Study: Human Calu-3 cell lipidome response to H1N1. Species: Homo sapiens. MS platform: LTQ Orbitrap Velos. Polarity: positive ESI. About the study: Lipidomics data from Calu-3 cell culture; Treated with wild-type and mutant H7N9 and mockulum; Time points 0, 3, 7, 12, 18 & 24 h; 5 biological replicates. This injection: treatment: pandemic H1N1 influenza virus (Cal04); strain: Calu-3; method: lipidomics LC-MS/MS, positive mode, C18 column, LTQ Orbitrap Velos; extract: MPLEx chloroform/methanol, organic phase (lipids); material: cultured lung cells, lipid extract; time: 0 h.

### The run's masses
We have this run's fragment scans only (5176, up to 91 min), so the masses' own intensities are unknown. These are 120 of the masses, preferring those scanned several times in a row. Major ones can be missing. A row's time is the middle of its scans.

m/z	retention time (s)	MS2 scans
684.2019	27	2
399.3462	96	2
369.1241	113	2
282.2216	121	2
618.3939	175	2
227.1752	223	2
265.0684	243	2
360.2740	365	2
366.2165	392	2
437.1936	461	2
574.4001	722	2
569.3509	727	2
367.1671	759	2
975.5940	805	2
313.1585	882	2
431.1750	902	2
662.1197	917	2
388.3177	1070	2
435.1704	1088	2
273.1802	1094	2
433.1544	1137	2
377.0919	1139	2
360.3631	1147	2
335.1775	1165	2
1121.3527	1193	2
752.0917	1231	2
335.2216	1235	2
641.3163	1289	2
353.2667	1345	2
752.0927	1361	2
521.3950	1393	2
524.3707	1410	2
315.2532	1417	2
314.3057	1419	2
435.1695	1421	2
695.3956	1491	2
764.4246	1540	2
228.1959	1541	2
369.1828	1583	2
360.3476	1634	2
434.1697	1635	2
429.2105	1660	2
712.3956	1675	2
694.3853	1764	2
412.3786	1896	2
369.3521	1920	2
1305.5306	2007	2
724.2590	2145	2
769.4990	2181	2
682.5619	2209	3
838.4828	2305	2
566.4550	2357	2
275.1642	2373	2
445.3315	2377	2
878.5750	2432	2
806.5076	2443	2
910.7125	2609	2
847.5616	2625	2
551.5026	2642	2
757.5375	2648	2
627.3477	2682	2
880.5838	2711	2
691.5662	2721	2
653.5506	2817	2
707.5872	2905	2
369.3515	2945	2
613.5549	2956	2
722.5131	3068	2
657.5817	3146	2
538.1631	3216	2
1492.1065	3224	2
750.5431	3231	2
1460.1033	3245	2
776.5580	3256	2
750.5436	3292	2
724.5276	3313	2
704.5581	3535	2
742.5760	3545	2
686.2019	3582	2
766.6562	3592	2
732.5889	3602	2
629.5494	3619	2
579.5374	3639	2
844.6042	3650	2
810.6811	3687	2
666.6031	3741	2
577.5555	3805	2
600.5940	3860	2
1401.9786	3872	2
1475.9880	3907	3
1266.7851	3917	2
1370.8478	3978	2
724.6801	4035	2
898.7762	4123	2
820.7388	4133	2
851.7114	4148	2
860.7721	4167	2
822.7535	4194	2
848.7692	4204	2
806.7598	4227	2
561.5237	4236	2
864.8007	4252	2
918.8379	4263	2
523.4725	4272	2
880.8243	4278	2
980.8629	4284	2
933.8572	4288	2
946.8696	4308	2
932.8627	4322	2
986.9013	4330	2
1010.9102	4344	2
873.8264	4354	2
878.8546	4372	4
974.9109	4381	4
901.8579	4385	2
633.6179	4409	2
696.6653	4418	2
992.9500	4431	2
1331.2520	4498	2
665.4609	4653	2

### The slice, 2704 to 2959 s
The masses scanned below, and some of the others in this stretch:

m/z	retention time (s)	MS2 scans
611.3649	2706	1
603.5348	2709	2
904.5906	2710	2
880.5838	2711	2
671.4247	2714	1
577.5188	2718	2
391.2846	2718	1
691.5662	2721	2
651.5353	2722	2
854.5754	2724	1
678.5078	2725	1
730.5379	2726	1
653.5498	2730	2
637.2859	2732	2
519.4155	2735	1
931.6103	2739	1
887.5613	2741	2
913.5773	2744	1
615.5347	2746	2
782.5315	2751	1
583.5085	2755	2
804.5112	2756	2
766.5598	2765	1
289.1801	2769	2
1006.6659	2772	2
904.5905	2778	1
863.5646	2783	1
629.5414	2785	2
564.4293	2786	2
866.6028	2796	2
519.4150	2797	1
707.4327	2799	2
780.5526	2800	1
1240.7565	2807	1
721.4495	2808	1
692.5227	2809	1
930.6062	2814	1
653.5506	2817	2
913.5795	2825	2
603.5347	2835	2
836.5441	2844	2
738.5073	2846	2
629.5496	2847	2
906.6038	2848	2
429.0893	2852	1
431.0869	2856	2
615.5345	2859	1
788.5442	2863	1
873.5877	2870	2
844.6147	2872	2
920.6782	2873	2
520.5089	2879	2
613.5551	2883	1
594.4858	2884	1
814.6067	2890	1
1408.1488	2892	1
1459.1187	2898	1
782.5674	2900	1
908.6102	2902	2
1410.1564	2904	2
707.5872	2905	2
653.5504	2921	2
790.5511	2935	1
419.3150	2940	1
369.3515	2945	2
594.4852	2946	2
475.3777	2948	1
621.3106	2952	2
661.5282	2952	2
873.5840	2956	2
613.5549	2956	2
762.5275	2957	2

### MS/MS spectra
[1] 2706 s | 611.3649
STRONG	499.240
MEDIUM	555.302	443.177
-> Tentative composition C40H52O3P+. (p = 0.66). Likely class: Benzene and substituted derivatives.
Peaks:
- 443.177 = C28H28O3P+
- 499.240 = C32H36O3P+
- 555.302 = C36H44O3P+ (C4H8 lost)
Candidates for C40H51O3P [M+H]+, with the chance of each:
- CC(C)(C)c1ccc(OP(Oc2ccc(-c3ccccc3)cc2)Oc2ccc(C(C)(C)C)cc2C(C)(C)C)c(C(C)(C)C)c1 (in silico) 0.10
- not listed 0.90

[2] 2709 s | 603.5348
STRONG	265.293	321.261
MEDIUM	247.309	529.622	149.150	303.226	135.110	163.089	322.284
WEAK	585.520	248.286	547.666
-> Tentative composition C39H71O4+.

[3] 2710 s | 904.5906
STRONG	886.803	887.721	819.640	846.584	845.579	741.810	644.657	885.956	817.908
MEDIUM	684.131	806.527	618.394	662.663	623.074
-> Tentative composition C47H87NO13P+.

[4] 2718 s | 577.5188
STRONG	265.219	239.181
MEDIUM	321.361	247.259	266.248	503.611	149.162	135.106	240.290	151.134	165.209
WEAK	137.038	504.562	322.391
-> Tentative composition C37H69O4+. This scan alone may not settle the call.

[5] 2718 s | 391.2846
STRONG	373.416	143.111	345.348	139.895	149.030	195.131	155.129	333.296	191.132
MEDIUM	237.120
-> Tentative composition C24H39O4+. This scan alone may not settle the call.

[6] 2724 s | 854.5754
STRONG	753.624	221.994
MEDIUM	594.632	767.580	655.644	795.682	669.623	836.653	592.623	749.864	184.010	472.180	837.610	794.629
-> Tentative composition C43H85NO13P+. Another ion of the same compound would help confirm this. Much of the strong signal is not assigned to this ion.

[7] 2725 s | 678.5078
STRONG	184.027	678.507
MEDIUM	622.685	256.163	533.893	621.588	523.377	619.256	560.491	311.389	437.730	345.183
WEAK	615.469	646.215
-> Tentative composition C36H73NO8P+. This scan alone may not settle the call.

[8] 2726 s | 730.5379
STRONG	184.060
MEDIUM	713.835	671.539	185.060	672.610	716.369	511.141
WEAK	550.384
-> Tentative composition C40H77NO8P+. (p = 0.86).
Peaks:
- 184.060 = C8H10NO4+
- 550.384 = C28H57NO7P+
- 671.539 = C39H76O6P+ (CHNO2 lost)

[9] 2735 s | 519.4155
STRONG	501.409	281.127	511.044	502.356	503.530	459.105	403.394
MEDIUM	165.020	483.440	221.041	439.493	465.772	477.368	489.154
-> Neutral losses: HCl to 483.440, C3H6 to 477.368.

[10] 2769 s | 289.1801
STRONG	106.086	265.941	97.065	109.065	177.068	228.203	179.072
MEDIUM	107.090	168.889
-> Low-mass fragments fit 109.065 C7H9O+, 97.065 C6H9O+.

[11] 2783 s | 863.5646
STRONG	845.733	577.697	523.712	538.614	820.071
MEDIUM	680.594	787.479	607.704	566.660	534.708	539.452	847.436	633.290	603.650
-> Tentative composition C45H84O13P+. This scan alone may not settle the call.

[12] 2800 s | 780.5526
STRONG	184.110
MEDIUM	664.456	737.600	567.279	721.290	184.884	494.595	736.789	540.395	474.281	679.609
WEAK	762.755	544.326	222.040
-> Tentative composition C44H79NO8P+. (p = 0.64). Likely class: Glycerophospholipids.
Peaks:
- 184.110 = C6H19NO3P+
- 222.040 = C10H8NO5+

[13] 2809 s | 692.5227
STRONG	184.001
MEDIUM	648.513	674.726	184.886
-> Tentative composition C37H75NO8P+. (p = 0.60).
Peaks:
- 184.001 = C3H7NO6P+

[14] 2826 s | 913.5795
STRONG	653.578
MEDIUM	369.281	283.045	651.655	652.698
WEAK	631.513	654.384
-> A weak lead: PI 40:5, C49H85O13P, [M+H]+. This scan alone may not settle the call. (p = 0.70).
Peaks:
- 283.045 = C12H11O8+
- 631.513 = C36H71O8+

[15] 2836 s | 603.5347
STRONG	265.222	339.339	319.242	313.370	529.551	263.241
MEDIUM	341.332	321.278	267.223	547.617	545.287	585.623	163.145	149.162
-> Tentative composition C39H71O4+.

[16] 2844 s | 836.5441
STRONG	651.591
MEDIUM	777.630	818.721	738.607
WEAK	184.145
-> Ion formula C46H79NO10P+; adduct and structure open. This scan alone may not settle the call.

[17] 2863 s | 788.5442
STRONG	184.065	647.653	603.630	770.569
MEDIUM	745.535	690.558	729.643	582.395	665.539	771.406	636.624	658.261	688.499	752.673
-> Likely formula C42H75O10P ([M+NH4]+, ion C42H79NO10P+).

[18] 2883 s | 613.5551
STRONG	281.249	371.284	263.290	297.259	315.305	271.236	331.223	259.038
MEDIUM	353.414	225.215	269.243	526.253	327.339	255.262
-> Tentative composition C41H73O3+.

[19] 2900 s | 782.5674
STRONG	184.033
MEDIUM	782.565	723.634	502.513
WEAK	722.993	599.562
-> Tentative composition C44H81NO8P+.

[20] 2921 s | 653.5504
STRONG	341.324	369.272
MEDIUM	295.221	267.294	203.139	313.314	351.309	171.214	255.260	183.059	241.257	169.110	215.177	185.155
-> Ion formula C43H73O4+; adduct and structure open. This scan alone may not settle the call. Much of the strong signal is not assigned to this ion.

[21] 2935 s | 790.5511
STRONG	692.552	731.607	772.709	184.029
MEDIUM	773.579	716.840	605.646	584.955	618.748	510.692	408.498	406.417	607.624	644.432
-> Tentative composition C42H79NO10P+. What was isolated is the M+2 isotope of that ion.

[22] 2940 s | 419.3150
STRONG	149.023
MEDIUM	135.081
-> Likely formula C26H42O4 ([M+H]+, ion C26H43O4+). (p = 0.81). Likely class: Benzene and substituted derivatives.
Peaks:
- 135.081 = C9H11O+
- 149.023 = C8H5O3+
Candidates for C26H42O4 [M+H]+, with the chance of each:
- Diisononyl phthalate, CC(C)CCCCCCOC(=O)c1ccccc1C(=O)OCCCCCCC(C)C 0.18
- Octyl decyl phthalate, CCCCCCCCCCOC(=O)c1ccccc1C(=O)OCCCCCCCC 0.05
- 2-O-(5-methylhexyl) 1-O-undecyl benzene-1,2-dicarboxylate, CCCCCCCCCCCOC(=O)c1ccccc1C(=O)OCCCCC(C)C 0.04
- 1-O-dodecyl 2-O-(4-methylpentyl) benzene-1,2-dicarboxylate, CCCCCCCCCCCCOC(=O)c1ccccc1C(=O)OCCCC(C)C 0.04
- Dinonyl phthalate, CCCCCCCCCOC(=O)c1ccccc1C(=O)OCCCCCCCCC 0.03
- not listed 0.66

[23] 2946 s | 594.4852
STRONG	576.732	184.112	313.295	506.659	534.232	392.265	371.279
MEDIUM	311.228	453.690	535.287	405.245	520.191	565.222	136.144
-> Ion formula C32H69NO6P+; adduct and structure open. This scan alone may not settle the call.

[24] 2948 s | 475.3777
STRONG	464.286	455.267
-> Tentative composition C30H51O4+. This scan alone may not settle the call.

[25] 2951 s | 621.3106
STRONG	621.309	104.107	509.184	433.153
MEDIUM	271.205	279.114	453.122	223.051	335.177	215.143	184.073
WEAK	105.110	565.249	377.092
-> Tentative composition C33H51O7P2+. (p = 0.70).
Peaks:
- 215.143 = C15H19O+
- 223.051 = C11H12O3P+
- 271.205 = C19H27O+
- 279.114 = C15H20O3P+
- 335.177 = C19H28O3P+
- 377.092 = C15H23O7P2+
- 433.153 = C19H31O7P2+
- 453.122 = C21H27O7P2+
- 509.184 = C25H35O7P2+
- 565.249 = C29H43O7P2+ (C4H8 lost)
- 621.309 = C33H51O7P2+ precursor

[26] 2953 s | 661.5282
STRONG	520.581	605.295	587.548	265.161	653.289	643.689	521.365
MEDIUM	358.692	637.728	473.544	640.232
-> Ion formula C36H74N2O6P+; adduct and structure open. This scan alone may not settle the call.

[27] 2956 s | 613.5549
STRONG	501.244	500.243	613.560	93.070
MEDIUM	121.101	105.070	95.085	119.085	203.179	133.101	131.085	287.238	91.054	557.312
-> Tentative composition C41H73O3+. (p = 0.68).
Peaks:
- 91.054 = C7H7+
- 93.070 = C7H9+
- 95.085 = C7H11+
- 105.070 = C8H9+
- 119.085 = C9H11+
- 121.101 = C9H13+
- 131.085 = C10H11+
- 133.101 = C10H13+
- 203.179 = C15H23+
- 287.238 = C20H31O+
- 613.560 = C41H73O3+ precursor
Candidates for C41H72O3 [M+H]+, with the chance of each:
- CCCCCC=CCC=CCC=CCC=CCCCC(=O)OC(=O)CCCCCCCCCCCCCCCCCCCC (in silico) 0.09
- CCCCCC=CCC=CCC=CCC=CCCCC(=O)OCC(=O)CCCCCCCCCCCCCCCCCCC (in silico) 0.03
- CCCCCC=CCC=CCC=CCC=CCCCC(=O)OCCCCCCCCCCCCCCCCCCCCC=O (in silico) 0.03
- not listed 0.85

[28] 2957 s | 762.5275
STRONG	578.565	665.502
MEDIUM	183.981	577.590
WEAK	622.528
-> Ion formula C40H77NO10P+; adduct and structure open. (p = 0.98). Likely class: Glycerophospholipids. This scan alone may not settle the call.
Peaks:
- 577.590 = C39H77O2+

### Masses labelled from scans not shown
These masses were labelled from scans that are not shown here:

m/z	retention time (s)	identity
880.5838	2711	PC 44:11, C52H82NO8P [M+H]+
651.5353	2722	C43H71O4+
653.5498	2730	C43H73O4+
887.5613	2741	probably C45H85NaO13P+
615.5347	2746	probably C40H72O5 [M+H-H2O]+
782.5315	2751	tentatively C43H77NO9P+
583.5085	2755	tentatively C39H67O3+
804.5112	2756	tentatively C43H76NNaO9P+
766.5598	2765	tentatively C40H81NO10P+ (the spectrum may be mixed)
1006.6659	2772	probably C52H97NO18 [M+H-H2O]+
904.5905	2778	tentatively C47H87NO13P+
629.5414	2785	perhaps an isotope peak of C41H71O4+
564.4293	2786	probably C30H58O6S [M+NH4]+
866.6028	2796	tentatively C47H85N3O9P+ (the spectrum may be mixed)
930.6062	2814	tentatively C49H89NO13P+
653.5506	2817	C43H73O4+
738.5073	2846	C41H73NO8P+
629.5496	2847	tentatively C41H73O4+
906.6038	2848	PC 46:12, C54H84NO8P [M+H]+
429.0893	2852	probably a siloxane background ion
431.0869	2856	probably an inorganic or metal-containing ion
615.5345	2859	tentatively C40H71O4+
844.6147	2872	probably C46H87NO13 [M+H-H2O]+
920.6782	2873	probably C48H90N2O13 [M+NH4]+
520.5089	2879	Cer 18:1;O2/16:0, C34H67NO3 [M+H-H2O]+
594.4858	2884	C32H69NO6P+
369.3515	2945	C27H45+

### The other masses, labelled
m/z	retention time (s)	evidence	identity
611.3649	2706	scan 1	tentatively C40H52O3P+
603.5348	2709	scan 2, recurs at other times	tentatively C39H71O4+ (perhaps background, or a peak's tail)
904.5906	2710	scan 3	tentatively C47H87NO13P+
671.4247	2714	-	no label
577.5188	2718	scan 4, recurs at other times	tentatively C37H69O4+ (perhaps background, or a peak's tail)
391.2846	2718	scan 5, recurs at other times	tentatively C24H39O4+ (perhaps background, or a peak's tail)
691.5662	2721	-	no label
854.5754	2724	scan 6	tentatively C43H85NO13P+ (the spectrum may be mixed)
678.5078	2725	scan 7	tentatively C36H73NO8P+
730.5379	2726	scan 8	tentatively C40H77NO8P+
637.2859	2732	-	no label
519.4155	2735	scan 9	no label
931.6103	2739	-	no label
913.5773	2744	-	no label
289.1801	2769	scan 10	no label
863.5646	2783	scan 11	tentatively C45H84O13P+
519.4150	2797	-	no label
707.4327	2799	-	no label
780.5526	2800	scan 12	tentatively C44H79NO8P+
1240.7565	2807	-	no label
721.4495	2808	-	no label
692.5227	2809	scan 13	tentatively C37H75NO8P+
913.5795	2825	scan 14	tentatively PI 40:5, C49H85O13P [M+H]+
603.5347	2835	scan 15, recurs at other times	tentatively C39H71O4+ (perhaps background, or a peak's tail)
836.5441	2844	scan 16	probably C46H79NO10P+
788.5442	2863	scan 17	probably C42H75O10P [M+NH4]+
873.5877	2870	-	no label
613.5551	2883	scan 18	tentatively C41H73O3+
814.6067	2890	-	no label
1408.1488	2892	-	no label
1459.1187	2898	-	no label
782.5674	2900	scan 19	tentatively C44H81NO8P+
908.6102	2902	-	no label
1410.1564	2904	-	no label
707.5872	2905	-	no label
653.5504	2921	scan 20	probably C43H73O4+ (the spectrum may be mixed)
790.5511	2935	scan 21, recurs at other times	perhaps an isotope peak of C42H79NO10P+ (perhaps background, or a peak's tail)
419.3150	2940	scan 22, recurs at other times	probably C26H42O4 [M+H]+ (perhaps background, or a peak's tail)
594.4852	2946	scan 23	probably C32H69NO6P+
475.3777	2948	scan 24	tentatively C30H51O4+
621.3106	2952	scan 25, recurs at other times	tentatively C33H51O7P2+ (perhaps background, or a peak's tail)
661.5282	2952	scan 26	probably C36H74N2O6P+
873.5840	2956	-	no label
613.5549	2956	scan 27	tentatively C41H73O3+
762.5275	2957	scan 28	probably C40H77NO10P+